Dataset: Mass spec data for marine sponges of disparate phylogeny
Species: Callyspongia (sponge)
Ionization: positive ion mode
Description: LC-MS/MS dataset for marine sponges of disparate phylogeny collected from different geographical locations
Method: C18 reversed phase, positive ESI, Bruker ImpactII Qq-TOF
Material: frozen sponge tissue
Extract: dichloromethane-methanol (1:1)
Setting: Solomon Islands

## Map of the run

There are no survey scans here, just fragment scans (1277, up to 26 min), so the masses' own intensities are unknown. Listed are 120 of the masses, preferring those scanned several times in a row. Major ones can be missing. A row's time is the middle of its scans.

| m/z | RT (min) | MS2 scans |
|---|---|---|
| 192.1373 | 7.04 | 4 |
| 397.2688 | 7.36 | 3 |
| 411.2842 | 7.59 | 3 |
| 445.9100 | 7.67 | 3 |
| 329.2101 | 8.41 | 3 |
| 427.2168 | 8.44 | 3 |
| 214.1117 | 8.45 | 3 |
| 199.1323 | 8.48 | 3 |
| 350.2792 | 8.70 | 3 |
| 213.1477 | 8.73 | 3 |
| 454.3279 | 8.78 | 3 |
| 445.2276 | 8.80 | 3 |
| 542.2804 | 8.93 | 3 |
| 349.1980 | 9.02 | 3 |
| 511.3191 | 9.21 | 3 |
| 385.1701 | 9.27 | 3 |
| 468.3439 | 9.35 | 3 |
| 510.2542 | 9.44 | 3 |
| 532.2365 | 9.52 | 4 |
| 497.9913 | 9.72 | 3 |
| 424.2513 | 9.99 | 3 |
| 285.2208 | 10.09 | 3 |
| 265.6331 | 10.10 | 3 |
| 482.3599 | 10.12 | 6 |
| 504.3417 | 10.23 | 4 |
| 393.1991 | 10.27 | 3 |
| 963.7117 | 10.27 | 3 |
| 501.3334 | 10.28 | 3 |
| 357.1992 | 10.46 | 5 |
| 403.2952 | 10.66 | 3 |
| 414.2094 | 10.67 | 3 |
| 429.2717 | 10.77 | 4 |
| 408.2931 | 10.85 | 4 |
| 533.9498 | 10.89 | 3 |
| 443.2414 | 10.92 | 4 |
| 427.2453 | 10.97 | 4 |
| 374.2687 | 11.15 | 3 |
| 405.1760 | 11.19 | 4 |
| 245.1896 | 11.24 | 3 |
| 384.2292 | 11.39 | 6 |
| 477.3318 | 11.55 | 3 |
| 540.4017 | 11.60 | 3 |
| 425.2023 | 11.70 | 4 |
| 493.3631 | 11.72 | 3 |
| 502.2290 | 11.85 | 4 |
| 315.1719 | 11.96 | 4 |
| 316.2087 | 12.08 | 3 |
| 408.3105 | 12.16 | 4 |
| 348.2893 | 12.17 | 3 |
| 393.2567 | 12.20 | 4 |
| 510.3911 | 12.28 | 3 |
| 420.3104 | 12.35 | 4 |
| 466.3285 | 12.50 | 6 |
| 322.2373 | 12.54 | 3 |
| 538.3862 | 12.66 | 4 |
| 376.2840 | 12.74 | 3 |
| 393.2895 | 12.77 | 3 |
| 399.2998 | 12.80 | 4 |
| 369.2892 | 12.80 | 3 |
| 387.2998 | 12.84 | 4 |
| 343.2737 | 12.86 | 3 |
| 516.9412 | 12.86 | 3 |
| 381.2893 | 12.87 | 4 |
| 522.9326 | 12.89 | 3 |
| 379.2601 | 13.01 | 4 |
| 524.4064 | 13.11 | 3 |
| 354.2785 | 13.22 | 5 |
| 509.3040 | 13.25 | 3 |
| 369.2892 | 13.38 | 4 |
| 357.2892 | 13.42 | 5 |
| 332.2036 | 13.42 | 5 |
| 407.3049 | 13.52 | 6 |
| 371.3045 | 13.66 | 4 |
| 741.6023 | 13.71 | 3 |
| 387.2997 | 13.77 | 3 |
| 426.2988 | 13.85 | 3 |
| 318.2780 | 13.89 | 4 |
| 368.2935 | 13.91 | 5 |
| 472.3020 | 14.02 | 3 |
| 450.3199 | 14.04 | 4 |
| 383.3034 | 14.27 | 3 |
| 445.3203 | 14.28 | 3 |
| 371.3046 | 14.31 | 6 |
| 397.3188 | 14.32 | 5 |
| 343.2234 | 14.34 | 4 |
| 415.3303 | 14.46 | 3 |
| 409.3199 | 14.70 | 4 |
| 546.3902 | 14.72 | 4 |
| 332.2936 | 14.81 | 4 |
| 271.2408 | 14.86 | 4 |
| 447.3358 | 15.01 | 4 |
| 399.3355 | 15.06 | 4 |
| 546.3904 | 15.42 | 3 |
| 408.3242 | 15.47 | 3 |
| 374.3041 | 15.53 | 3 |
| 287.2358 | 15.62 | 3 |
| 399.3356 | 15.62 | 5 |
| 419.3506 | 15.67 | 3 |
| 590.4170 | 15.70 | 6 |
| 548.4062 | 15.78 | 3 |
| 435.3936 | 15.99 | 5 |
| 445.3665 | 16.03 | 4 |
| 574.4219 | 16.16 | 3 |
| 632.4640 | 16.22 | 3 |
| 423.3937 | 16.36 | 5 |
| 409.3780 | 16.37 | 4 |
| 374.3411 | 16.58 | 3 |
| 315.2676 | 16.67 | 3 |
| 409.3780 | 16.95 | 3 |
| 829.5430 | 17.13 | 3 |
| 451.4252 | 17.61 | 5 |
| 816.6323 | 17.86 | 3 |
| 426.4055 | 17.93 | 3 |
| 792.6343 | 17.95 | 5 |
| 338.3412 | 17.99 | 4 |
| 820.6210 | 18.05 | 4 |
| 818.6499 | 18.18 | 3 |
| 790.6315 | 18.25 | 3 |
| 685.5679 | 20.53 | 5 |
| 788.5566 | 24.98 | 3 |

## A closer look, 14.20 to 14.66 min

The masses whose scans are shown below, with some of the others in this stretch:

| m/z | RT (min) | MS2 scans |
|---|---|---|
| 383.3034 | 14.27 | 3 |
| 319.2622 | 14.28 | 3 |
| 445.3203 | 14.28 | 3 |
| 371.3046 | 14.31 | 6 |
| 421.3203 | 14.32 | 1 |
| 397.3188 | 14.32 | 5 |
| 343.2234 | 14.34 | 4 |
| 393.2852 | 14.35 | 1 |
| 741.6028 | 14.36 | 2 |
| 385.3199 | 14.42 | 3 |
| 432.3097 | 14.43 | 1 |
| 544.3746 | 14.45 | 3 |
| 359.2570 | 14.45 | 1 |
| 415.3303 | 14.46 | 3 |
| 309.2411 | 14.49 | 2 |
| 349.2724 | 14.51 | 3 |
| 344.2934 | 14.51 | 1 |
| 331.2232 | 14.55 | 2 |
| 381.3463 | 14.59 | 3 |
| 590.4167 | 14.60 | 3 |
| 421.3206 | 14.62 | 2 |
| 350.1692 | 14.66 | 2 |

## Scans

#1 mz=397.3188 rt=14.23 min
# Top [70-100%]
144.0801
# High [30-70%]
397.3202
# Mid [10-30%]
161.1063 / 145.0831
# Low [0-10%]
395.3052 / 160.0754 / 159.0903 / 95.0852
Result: Likely formula C26H40N2O ([M+H]+, ion C26H41N2O+). Likely class: Indoles and derivatives.
Peak assignments: m/z 397.3202 precursor; m/z 161.1063 C10H13N2+; m/z 144.0801 C10H10N+

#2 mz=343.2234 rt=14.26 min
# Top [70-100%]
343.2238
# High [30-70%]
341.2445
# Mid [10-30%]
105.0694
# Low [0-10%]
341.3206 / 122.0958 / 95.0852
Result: Composition C20H32NaO3+; not identified further. A better scan would help confirm this.

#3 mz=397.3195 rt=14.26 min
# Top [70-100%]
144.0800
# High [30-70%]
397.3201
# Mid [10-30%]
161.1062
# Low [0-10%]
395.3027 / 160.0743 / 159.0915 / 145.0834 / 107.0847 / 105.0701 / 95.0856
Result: Likely formula C26H40N2O ([M+H]+, ion C26H41N2O+). Likely class: Indoles and derivatives.
Peak assignments: m/z 397.3201 precursor; m/z 161.1062 C10H13N2+; m/z 160.0743 C10H10NO+; m/z 144.0800 C10H10N+

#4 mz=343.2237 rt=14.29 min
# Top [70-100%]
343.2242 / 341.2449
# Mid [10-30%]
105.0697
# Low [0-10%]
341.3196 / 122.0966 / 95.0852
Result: Composition C20H32NaO3+; not identified further. A better scan would help confirm this.

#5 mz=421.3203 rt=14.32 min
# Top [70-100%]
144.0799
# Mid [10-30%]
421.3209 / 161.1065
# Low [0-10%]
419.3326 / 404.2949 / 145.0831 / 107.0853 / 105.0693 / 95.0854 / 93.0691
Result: Likely formula C28H40N2O ([M+H]+, ion C28H41N2O+). Likely class: Indoles and derivatives.
Peak assignments: m/z 421.3209 precursor; m/z 161.1065 C10H13N2+; m/z 144.0799 C10H10N+

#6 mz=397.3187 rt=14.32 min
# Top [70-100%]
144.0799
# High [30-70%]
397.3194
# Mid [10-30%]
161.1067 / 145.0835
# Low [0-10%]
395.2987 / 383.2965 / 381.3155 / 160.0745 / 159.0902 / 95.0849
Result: Likely formula C26H40N2O ([M+H]+, ion C26H41N2O+). Likely class: Indoles and derivatives.
Peak assignments: m/z 397.3194 precursor; m/z 161.1067 C10H13N2+; m/z 160.0745 C10H10NO+; m/z 144.0799 C10H10N+

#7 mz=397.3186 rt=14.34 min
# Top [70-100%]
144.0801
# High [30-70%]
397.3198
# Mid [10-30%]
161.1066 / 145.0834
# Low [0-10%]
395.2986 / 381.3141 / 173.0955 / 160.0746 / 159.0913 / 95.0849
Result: Likely formula C26H40N2O ([M+H]+, ion C26H41N2O+). Likely class: Indoles and derivatives.
Peak assignments: m/z 397.3198 precursor; m/z 161.1066 C10H13N2+; m/z 160.0746 C10H10NO+; m/z 159.0913 C10H11N2+; m/z 144.0801 C10H10N+

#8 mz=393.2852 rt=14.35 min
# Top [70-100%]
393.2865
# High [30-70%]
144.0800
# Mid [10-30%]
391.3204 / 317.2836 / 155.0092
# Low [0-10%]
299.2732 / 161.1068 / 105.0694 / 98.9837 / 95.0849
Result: Likely tryptamine-C14:0, CCCCCCCCCCCCCC(=O)NCCc1c[nH]c2ccccc12 or a close isomer (C24H38N2O, [M+Na]+). Likely class: Indoles and derivatives. This ion alone may not settle the call.
Peak assignments: m/z 393.2865 precursor; m/z 317.2836 C22H37O+; m/z 299.2732 C22H35+; m/z 161.1068 C10H13N2+; m/z 144.0800 C10H10N+; m/z 105.0694 C8H9+; m/z 95.0849 C7H11+

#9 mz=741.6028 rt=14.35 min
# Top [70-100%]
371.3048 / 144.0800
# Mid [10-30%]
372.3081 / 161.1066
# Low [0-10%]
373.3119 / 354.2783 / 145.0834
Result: Composition C48H77N4O2+; not identified further. Likely class: Indoles and derivatives.
Peak assignments: m/z 371.3048 C24H39N2O+; m/z 354.2783 C24H36NO+; m/z 161.1066 C10H13N2+; m/z 144.0800 C10H10N+

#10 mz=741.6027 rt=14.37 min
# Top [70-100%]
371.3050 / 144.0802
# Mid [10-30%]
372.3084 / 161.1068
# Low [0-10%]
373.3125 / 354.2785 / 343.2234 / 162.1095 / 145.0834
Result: Composition C48H77N4O2+; not identified further. Likely class: Indoles and derivatives.
Peak assignments: m/z 371.3050 C24H39N2O+; m/z 354.2785 C24H36NO+; m/z 161.1068 C10H13N2+; m/z 144.0802 C10H10N+

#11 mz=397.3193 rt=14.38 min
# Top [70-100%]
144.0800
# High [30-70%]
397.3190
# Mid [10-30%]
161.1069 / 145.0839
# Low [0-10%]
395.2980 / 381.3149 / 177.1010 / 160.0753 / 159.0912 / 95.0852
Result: Likely formula C26H40N2O ([M+H]+, ion C26H41N2O+). Likely class: Indoles and derivatives.
Peak assignments: m/z 397.3190 precursor; m/z 161.1069 C10H13N2+; m/z 160.0753 C10H10NO+; m/z 159.0912 C10H11N2+; m/z 144.0800 C10H10N+; m/z 95.0852 C7H11+

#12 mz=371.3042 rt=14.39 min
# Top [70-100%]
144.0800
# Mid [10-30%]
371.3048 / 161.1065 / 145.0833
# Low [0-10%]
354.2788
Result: Appears at about the same time as scan 8, and together they fit one molecule, C24H38N2O, as [M+Na]+ there and [M+H]+ here. Putatively tryptamine-C14:0 (C24H38N2O, [M+H]+): CCCCCCCCCCCCCC(=O)NCCc1c[nH]c2ccccc12 Chain isomers are possible.
Peak assignments: m/z 371.3048 precursor; m/z 354.2788 C24H36NO+; m/z 161.1065 C10H13N2+; m/z 144.0800 C10H10N+

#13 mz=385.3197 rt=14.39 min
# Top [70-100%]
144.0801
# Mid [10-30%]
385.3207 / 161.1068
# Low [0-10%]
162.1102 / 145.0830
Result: Likely formula C25H40N2O ([M+H]+, ion C25H41N2O+). Likely class: Indoles and derivatives.
Peak assignments: m/z 385.3207 precursor; m/z 161.1068 C10H13N2+; m/z 144.0801 C10H10N+

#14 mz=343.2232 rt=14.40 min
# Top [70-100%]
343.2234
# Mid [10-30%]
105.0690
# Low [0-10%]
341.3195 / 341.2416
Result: Likely formula C20H32O3 ([M+Na]+, ion C20H32NaO3+).
Peak assignments: m/z 343.2234 precursor; m/z 105.0690 C8H9+

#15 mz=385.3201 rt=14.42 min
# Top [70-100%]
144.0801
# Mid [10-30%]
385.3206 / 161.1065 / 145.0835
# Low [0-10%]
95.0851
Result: Likely formula C25H40N2O ([M+H]+, ion C25H41N2O+). Likely class: Indoles and derivatives.
Peak assignments: m/z 385.3206 precursor; m/z 161.1065 C10H13N2+; m/z 144.0801 C10H10N+

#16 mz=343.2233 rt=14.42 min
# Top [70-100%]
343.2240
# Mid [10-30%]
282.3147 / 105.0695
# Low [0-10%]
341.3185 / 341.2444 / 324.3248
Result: Tentative composition C20H32NaO3+.

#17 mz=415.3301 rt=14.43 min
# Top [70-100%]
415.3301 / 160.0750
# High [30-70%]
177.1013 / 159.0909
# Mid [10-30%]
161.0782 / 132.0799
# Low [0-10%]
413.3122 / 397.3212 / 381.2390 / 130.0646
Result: C16 0 N-Acyl Serotonin, CCCCCCCCCCCCCCCC(=O)NCCc1c[nH]c2ccc(O)cc12 or a close isomer (C26H42N2O2, [M+H]+). Likely class: Indoles and derivatives.
Candidates for C26H42N2O2 [M+H]+, with the chance of each: C16 0 N-Acyl Serotonin, CCCCCCCCCCCCCCCC(=O)NCCc1c[nH]c2ccc(O)cc12 39%; N-[2-(1-hydroxyindol-3-yl)ethyl]hexadecanamide, CCCCCCCCCCCCCCCC(=O)NCCc1cn(O)c2ccccc12 6%; other 55%
Peak assignments: m/z 415.3301 precursor; m/z 397.3212 C26H41N2O+; m/z 177.1013 C10H13N2O+; m/z 160.0750 C10H10NO+; m/z 159.0909 C10H11N2+; m/z 132.0799 C9H10N+; m/z 130.0646 C9H8N+

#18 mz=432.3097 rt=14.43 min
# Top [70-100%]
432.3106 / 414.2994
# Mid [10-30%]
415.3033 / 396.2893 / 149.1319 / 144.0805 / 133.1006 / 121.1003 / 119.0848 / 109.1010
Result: Composition C26H42NO4+; not identified further.
Peak assignments: m/z 432.3106 precursor; m/z 414.2994 C26H40NO3+; m/z 396.2893 C26H38NO2+; m/z 149.1319 C11H17+; m/z 144.0805 C10H10N+; m/z 133.1006 C10H13+; m/z 121.1003 C9H13+; m/z 119.0848 C9H11+; m/z 109.1010 C8H13+

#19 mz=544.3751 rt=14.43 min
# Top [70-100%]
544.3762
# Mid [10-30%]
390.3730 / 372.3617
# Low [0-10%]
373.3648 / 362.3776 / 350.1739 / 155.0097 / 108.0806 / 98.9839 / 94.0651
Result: Tentatively the lipid LPE O-24:4 (C29H54NO6P, [M+H]+).
Peak assignments: m/z 544.3762 precursor; m/z 390.3730 C26H48NO+; m/z 372.3617 C26H46N+; m/z 362.3776 C25H48N+; m/z 155.0097 C3H8O5P+; m/z 108.0806 C7H10N+; m/z 98.9839 H4O4P+; m/z 94.0651 C6H8N+

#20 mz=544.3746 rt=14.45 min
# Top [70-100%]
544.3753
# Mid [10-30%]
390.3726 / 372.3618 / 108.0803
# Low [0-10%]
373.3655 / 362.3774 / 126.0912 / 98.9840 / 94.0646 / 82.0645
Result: Tentatively the lipid LPE O-24:4 (C29H54NO6P, [M+H]+).
Peak assignments: m/z 544.3753 precursor; m/z 390.3726 C26H48NO+; m/z 372.3618 C26H46N+; m/z 362.3774 C25H48N+; m/z 126.0912 C7H12NO+; m/z 108.0803 C7H10N+; m/z 98.9840 H4O4P+; m/z 94.0646 C6H8N+; m/z 82.0645 C5H8N+

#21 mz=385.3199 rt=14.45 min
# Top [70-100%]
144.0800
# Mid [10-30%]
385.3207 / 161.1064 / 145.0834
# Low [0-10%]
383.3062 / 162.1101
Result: Likely formula C25H40N2O ([M+H]+, ion C25H41N2O+). Likely class: Indoles and derivatives.
Peak assignments: m/z 385.3207 precursor; m/z 161.1064 C10H13N2+; m/z 144.0800 C10H10N+

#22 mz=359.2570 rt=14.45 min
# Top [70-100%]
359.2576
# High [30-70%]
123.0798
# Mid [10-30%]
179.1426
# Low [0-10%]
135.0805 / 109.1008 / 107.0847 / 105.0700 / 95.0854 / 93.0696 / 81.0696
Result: Composition C23H35O3+; not identified further.
Candidates for C23H34O3 [M+H]+, with the chance of each: CC(=O)OC1CCC2(C)C(CCC3C4CC=C(C(C)=O)C4(C)CCC32)C1 15%; CC(=O)C=C1CC23CCC4C(C)(C(=O)O)CCCC4(C)C2CCC1(C)C3 6%; CC1=CC(C)(C)C2(C)OC(=O)C(=C2C)C(C)(C)C(C)(C)C(C)=C(C)C1=O 3%; other 76%
Peak assignments: m/z 359.2576 precursor; m/z 179.1426 C12H19O+; m/z 135.0805 C9H11O+; m/z 123.0798 C8H11O+; m/z 109.1008 C8H13+; m/z 107.0847 C8H11+; m/z 105.0700 C8H9+; m/z 95.0854 C7H11+; m/z 93.0696 C7H9+; m/z 81.0696 C6H9+

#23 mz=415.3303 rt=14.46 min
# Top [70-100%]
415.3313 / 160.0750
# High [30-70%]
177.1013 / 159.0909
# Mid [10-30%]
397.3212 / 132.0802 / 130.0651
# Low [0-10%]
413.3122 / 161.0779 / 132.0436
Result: C16 0 N-Acyl Serotonin, CCCCCCCCCCCCCCCC(=O)NCCc1c[nH]c2ccc(O)cc12 or a close isomer (C26H42N2O2, [M+H]+). Likely class: Indoles and derivatives.
Candidates for C26H42N2O2 [M+H]+, with the chance of each: C16 0 N-Acyl Serotonin, CCCCCCCCCCCCCCCC(=O)NCCc1c[nH]c2ccc(O)cc12 39%; N-[2-(1-hydroxyindol-3-yl)ethyl]hexadecanamide, CCCCCCCCCCCCCCCC(=O)NCCc1cn(O)c2ccccc12 6%; other 55%
Peak assignments: m/z 415.3313 precursor; m/z 397.3212 C26H41N2O+; m/z 177.1013 C10H13N2O+; m/z 160.0750 C10H10NO+; m/z 159.0909 C10H11N2+; m/z 132.0802 C9H10N+; m/z 132.0436 C8H6NO+; m/z 130.0651 C9H8N+

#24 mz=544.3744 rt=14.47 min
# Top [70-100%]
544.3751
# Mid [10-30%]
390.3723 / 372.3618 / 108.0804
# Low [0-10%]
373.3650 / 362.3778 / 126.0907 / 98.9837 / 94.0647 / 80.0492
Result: Tentatively the lipid LPE O-24:4 (C29H54NO6P, [M+H]+).
Peak assignments: m/z 544.3751 precursor; m/z 390.3723 C26H48NO+; m/z 372.3618 C26H46N+; m/z 362.3778 C25H48N+; m/z 126.0907 C7H12NO+; m/z 108.0804 C7H10N+; m/z 98.9837 H4O4P+; m/z 94.0647 C6H8N+; m/z 80.0492 C5H6N+

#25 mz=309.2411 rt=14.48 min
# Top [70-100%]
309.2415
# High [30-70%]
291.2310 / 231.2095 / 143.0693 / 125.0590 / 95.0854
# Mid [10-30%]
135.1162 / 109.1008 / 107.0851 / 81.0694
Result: Composition C19H33O3+; not identified further.
Peak assignments: m/z 309.2415 precursor; m/z 291.2310 C19H31O2+; m/z 231.2095 C17H27+; m/z 143.0693 C7H11O3+; m/z 135.1162 C10H15+; m/z 125.0590 C7H9O2+; m/z 109.1008 C8H13+; m/z 107.0851 C8H11+; m/z 95.0854 C7H11+; m/z 81.0694 C6H9+

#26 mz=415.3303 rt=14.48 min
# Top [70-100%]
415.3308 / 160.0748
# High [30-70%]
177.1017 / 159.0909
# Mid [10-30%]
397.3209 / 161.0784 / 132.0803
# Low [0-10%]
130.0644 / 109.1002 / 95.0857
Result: C16 0 N-Acyl Serotonin, CCCCCCCCCCCCCCCC(=O)NCCc1c[nH]c2ccc(O)cc12 or a close isomer (C26H42N2O2, [M+H]+). Likely class: Indoles and derivatives.
Candidates for C26H42N2O2 [M+H]+, with the chance of each: C16 0 N-Acyl Serotonin, CCCCCCCCCCCCCCCC(=O)NCCc1c[nH]c2ccc(O)cc12 39%; N-[2-(1-hydroxyindol-3-yl)ethyl]hexadecanamide, CCCCCCCCCCCCCCCC(=O)NCCc1cn(O)c2ccccc12 6%; other 55%
Peak assignments: m/z 415.3308 precursor; m/z 397.3209 C26H41N2O+; m/z 177.1017 C10H13N2O+; m/z 160.0748 C10H10NO+; m/z 159.0909 C10H11N2+; m/z 132.0803 C9H10N+; m/z 130.0644 C9H8N+; m/z 109.1002 C8H13+; m/z 95.0857 C7H11+

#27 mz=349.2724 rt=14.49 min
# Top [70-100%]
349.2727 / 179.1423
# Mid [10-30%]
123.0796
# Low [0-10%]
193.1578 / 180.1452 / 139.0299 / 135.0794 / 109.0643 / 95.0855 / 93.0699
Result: Composition C22H37O3+; not identified further.
Peak assignments: m/z 349.2727 precursor; m/z 179.1423 C12H19O+; m/z 123.0796 C8H11O+; m/z 109.0643 C7H9O+; m/z 95.0855 C7H11+

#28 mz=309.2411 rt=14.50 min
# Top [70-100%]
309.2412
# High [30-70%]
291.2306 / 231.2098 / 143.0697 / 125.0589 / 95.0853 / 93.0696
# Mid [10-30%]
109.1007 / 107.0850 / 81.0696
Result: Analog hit: FA 18:2 | [M+H-H2O]+ | delta +46.0055 | +CH2O2. That gives C19H33O3+. The formula is firmer than the structure.
Peak assignments: m/z 309.2412 precursor; m/z 291.2306 C19H31O2+; m/z 143.0697 C7H11O3+; m/z 125.0589 C7H9O2+; m/z 109.1007 C8H13+; m/z 107.0850 C8H11+; m/z 95.0853 C7H11+; m/z 93.0696 C7H9+; m/z 81.0696 C6H9+

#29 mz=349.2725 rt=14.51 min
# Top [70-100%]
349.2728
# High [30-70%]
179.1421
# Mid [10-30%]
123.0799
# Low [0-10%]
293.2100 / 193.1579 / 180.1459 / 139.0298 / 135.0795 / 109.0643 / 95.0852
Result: [M+H]+ of C22H36O3; a weak lead is 12,15-Epoxy-13,14-dimethyleicosa-10,12,14-trienoic acid, CCCCCc1oc(C=CCCCCCCCCC(=O)O)c(C)c1C or something close to it.
Candidates for C22H36O3 [M+H]+, with the chance of each: 12,15-Epoxy-13,14-dimethyleicosa-10,12,14-trienoic acid, CCCCCc1oc(C=CCCCCCCCCC(=O)O)c(C)c1C 38%; 10-(4-octylfuran-3-yl)dec-8-enoic acid, CCCCCCCCc1cocc1CC=CCCCCCCC(=O)O 4%; other 58%
Peak assignments: m/z 349.2728 precursor; m/z 179.1421 C12H19O+; m/z 123.0799 C8H11O+; m/z 109.0643 C7H9O+

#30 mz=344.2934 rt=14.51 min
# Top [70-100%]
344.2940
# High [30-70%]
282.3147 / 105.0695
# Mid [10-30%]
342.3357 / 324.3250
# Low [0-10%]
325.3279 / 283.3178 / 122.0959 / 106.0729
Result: Composition C23H38NO+; not identified further.

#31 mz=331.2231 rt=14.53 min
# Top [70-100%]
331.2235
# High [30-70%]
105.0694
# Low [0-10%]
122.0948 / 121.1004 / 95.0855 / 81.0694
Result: Tentative composition C19H32NaO3+. This ion alone may not settle the call.
Peak assignments: m/z 331.2235 precursor; m/z 121.1004 C9H13+; m/z 105.0694 C8H9+; m/z 95.0855 C7H11+; m/z 81.0694 C6H9+

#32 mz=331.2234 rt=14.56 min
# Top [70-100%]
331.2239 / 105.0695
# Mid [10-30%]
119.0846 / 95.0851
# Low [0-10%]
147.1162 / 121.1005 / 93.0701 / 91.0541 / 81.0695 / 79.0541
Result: Tentative composition C19H32NaO3+. This ion alone may not settle the call.
Peak assignments: m/z 331.2239 precursor; m/z 147.1162 C11H15+; m/z 121.1005 C9H13+; m/z 119.0846 C9H11+; m/z 105.0695 C8H9+; m/z 95.0851 C7H11+; m/z 93.0701 C7H9+; m/z 91.0541 C7H7+; m/z 81.0695 C6H9+; m/z 79.0541 C6H7+

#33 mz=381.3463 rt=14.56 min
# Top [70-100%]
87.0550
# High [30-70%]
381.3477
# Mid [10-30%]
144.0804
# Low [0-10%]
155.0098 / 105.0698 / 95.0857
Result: Ranked ion formulas (unconfirmed): C23H45N2O2+, score 0.83. If right, neutral C23H44N2O2, [M+H]+. Assuming C23H45N2O2+: fragments: 144.0804 C10H10N+, 105.0698 C8H9+, 95.0857 C7H11+, 87.0550 C3H7N2O+.

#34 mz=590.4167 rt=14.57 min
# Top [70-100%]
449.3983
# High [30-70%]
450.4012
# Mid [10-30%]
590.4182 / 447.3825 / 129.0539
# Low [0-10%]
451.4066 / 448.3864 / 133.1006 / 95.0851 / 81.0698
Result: Composition C31H61NO7P+; not identified further. Likely class: Glycerophospholipids.
Peak assignments: m/z 590.4182 precursor; m/z 449.3983 C29H53O3+; m/z 447.3825 C29H51O3+; m/z 133.1006 C10H13+; m/z 129.0539 C6H9O3+; m/z 95.0851 C7H11+; m/z 81.0698 C6H9+

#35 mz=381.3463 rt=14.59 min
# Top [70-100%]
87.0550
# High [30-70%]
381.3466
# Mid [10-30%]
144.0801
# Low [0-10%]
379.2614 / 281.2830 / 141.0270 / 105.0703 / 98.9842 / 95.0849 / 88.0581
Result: Ranked ion formulas (unconfirmed): C23H45N2O2+, score 0.82. If right, neutral C23H44N2O2, [M+H]+. Assuming C23H45N2O2+: peaks explained: 144.0801 C10H10N+, 105.0703 C8H9+, 95.0849 C7H11+, 87.0550 C3H7N2O+.

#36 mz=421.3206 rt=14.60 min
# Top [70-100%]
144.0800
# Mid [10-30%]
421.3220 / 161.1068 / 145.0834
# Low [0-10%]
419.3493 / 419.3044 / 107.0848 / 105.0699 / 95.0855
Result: Likely formula C28H40N2O ([M+H]+, ion C28H41N2O+). Likely class: Indoles and derivatives.
Peak assignments: m/z 421.3220 precursor; m/z 161.1068 C10H13N2+; m/z 144.0800 C10H10N+

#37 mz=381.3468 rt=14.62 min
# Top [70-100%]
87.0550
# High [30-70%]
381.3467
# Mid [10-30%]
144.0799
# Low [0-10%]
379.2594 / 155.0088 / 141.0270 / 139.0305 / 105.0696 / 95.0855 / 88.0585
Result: Ranked ion formulas (unconfirmed): C23H45N2O2+, score 0.84. If right, neutral C23H44N2O2, [M+H]+. Assuming C23H45N2O2+: assigned product ions: 144.0799 C10H10N+, 105.0696 C8H9+, 87.0550 C3H7N2O+.

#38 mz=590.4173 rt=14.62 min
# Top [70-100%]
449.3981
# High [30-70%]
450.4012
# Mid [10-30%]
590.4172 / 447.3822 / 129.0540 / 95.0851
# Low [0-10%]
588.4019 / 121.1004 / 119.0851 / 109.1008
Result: Composition C31H61NO7P+; not identified further. Likely class: Glycerophospholipids.
Peak assignments: m/z 590.4172 precursor; m/z 449.3981 C29H53O3+; m/z 447.3822 C29H51O3+; m/z 129.0540 C6H9O3+; m/z 121.1004 C9H13+; m/z 119.0851 C9H11+; m/z 109.1008 C8H13+; m/z 95.0851 C7H11+

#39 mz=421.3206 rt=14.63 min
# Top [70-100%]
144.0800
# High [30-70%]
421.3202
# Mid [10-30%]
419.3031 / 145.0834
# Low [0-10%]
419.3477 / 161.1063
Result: Likely formula C28H40N2O ([M+H]+, ion C28H41N2O+). Likely class: Indoles and derivatives.
Peak assignments: m/z 421.3202 precursor; m/z 161.1063 C10H13N2+; m/z 144.0800 C10H10N+

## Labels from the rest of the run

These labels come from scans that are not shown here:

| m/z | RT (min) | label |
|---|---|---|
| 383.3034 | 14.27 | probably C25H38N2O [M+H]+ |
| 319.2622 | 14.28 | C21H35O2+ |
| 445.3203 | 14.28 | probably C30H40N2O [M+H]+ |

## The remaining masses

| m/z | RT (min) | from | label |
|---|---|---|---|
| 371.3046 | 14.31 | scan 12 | putatively tryptamine-C14:0 or an isomer, C24H38N2O [M+H]+ |
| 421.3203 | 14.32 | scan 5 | probably C28H40N2O [M+H]+ |
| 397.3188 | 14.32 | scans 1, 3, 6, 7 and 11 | probably C26H40N2O [M+H]+ |
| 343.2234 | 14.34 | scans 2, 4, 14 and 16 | probably C20H32O3 [M+Na]+ |
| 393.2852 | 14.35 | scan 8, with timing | probably [M+Na]+ of the molecule that gives 371.3046 (putatively tryptamine-C14:0 or an isomer) |
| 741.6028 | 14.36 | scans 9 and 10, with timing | probably [2M+H]+ of the molecule that gives 371.3046 (putatively tryptamine-C14:0 or an isomer) |
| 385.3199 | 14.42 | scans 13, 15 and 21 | probably C25H40N2O [M+H]+ |
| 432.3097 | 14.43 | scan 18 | C26H42NO4+ |
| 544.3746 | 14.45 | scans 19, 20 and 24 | tentatively LPE O-24:4, C29H54NO6P [M+H]+ |
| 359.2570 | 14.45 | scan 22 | C23H35O3+ |
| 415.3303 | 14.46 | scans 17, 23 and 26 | C16 0 N-Acyl Serotonin or an isomer, C26H42N2O2 [M+H]+ |
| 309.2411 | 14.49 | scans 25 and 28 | C19H33O3+ |
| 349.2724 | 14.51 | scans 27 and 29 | tentatively 12,15-Epoxy-13,14-dimethyleicosa-10,12,14-trienoic acid or an isomer, C22H36O3 [M+H]+ |
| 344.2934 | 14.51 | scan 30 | probably C23H38NO+ |
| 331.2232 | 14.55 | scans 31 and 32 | tentatively C19H32NaO3+ |
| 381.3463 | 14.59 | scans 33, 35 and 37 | not assigned |
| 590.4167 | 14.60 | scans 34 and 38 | C31H61NO7P+ |
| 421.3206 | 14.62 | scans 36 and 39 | probably C28H40N2O [M+H]+ |
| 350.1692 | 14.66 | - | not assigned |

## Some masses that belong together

- At 14.31 min, 3 masses probably come from one molecule, putatively tryptamine-C14:0 or an isomer (C24H38N2O): 371.3046 [M+H]+, 393.2852 [M+Na]+ and 741.6028 [2M+H]+.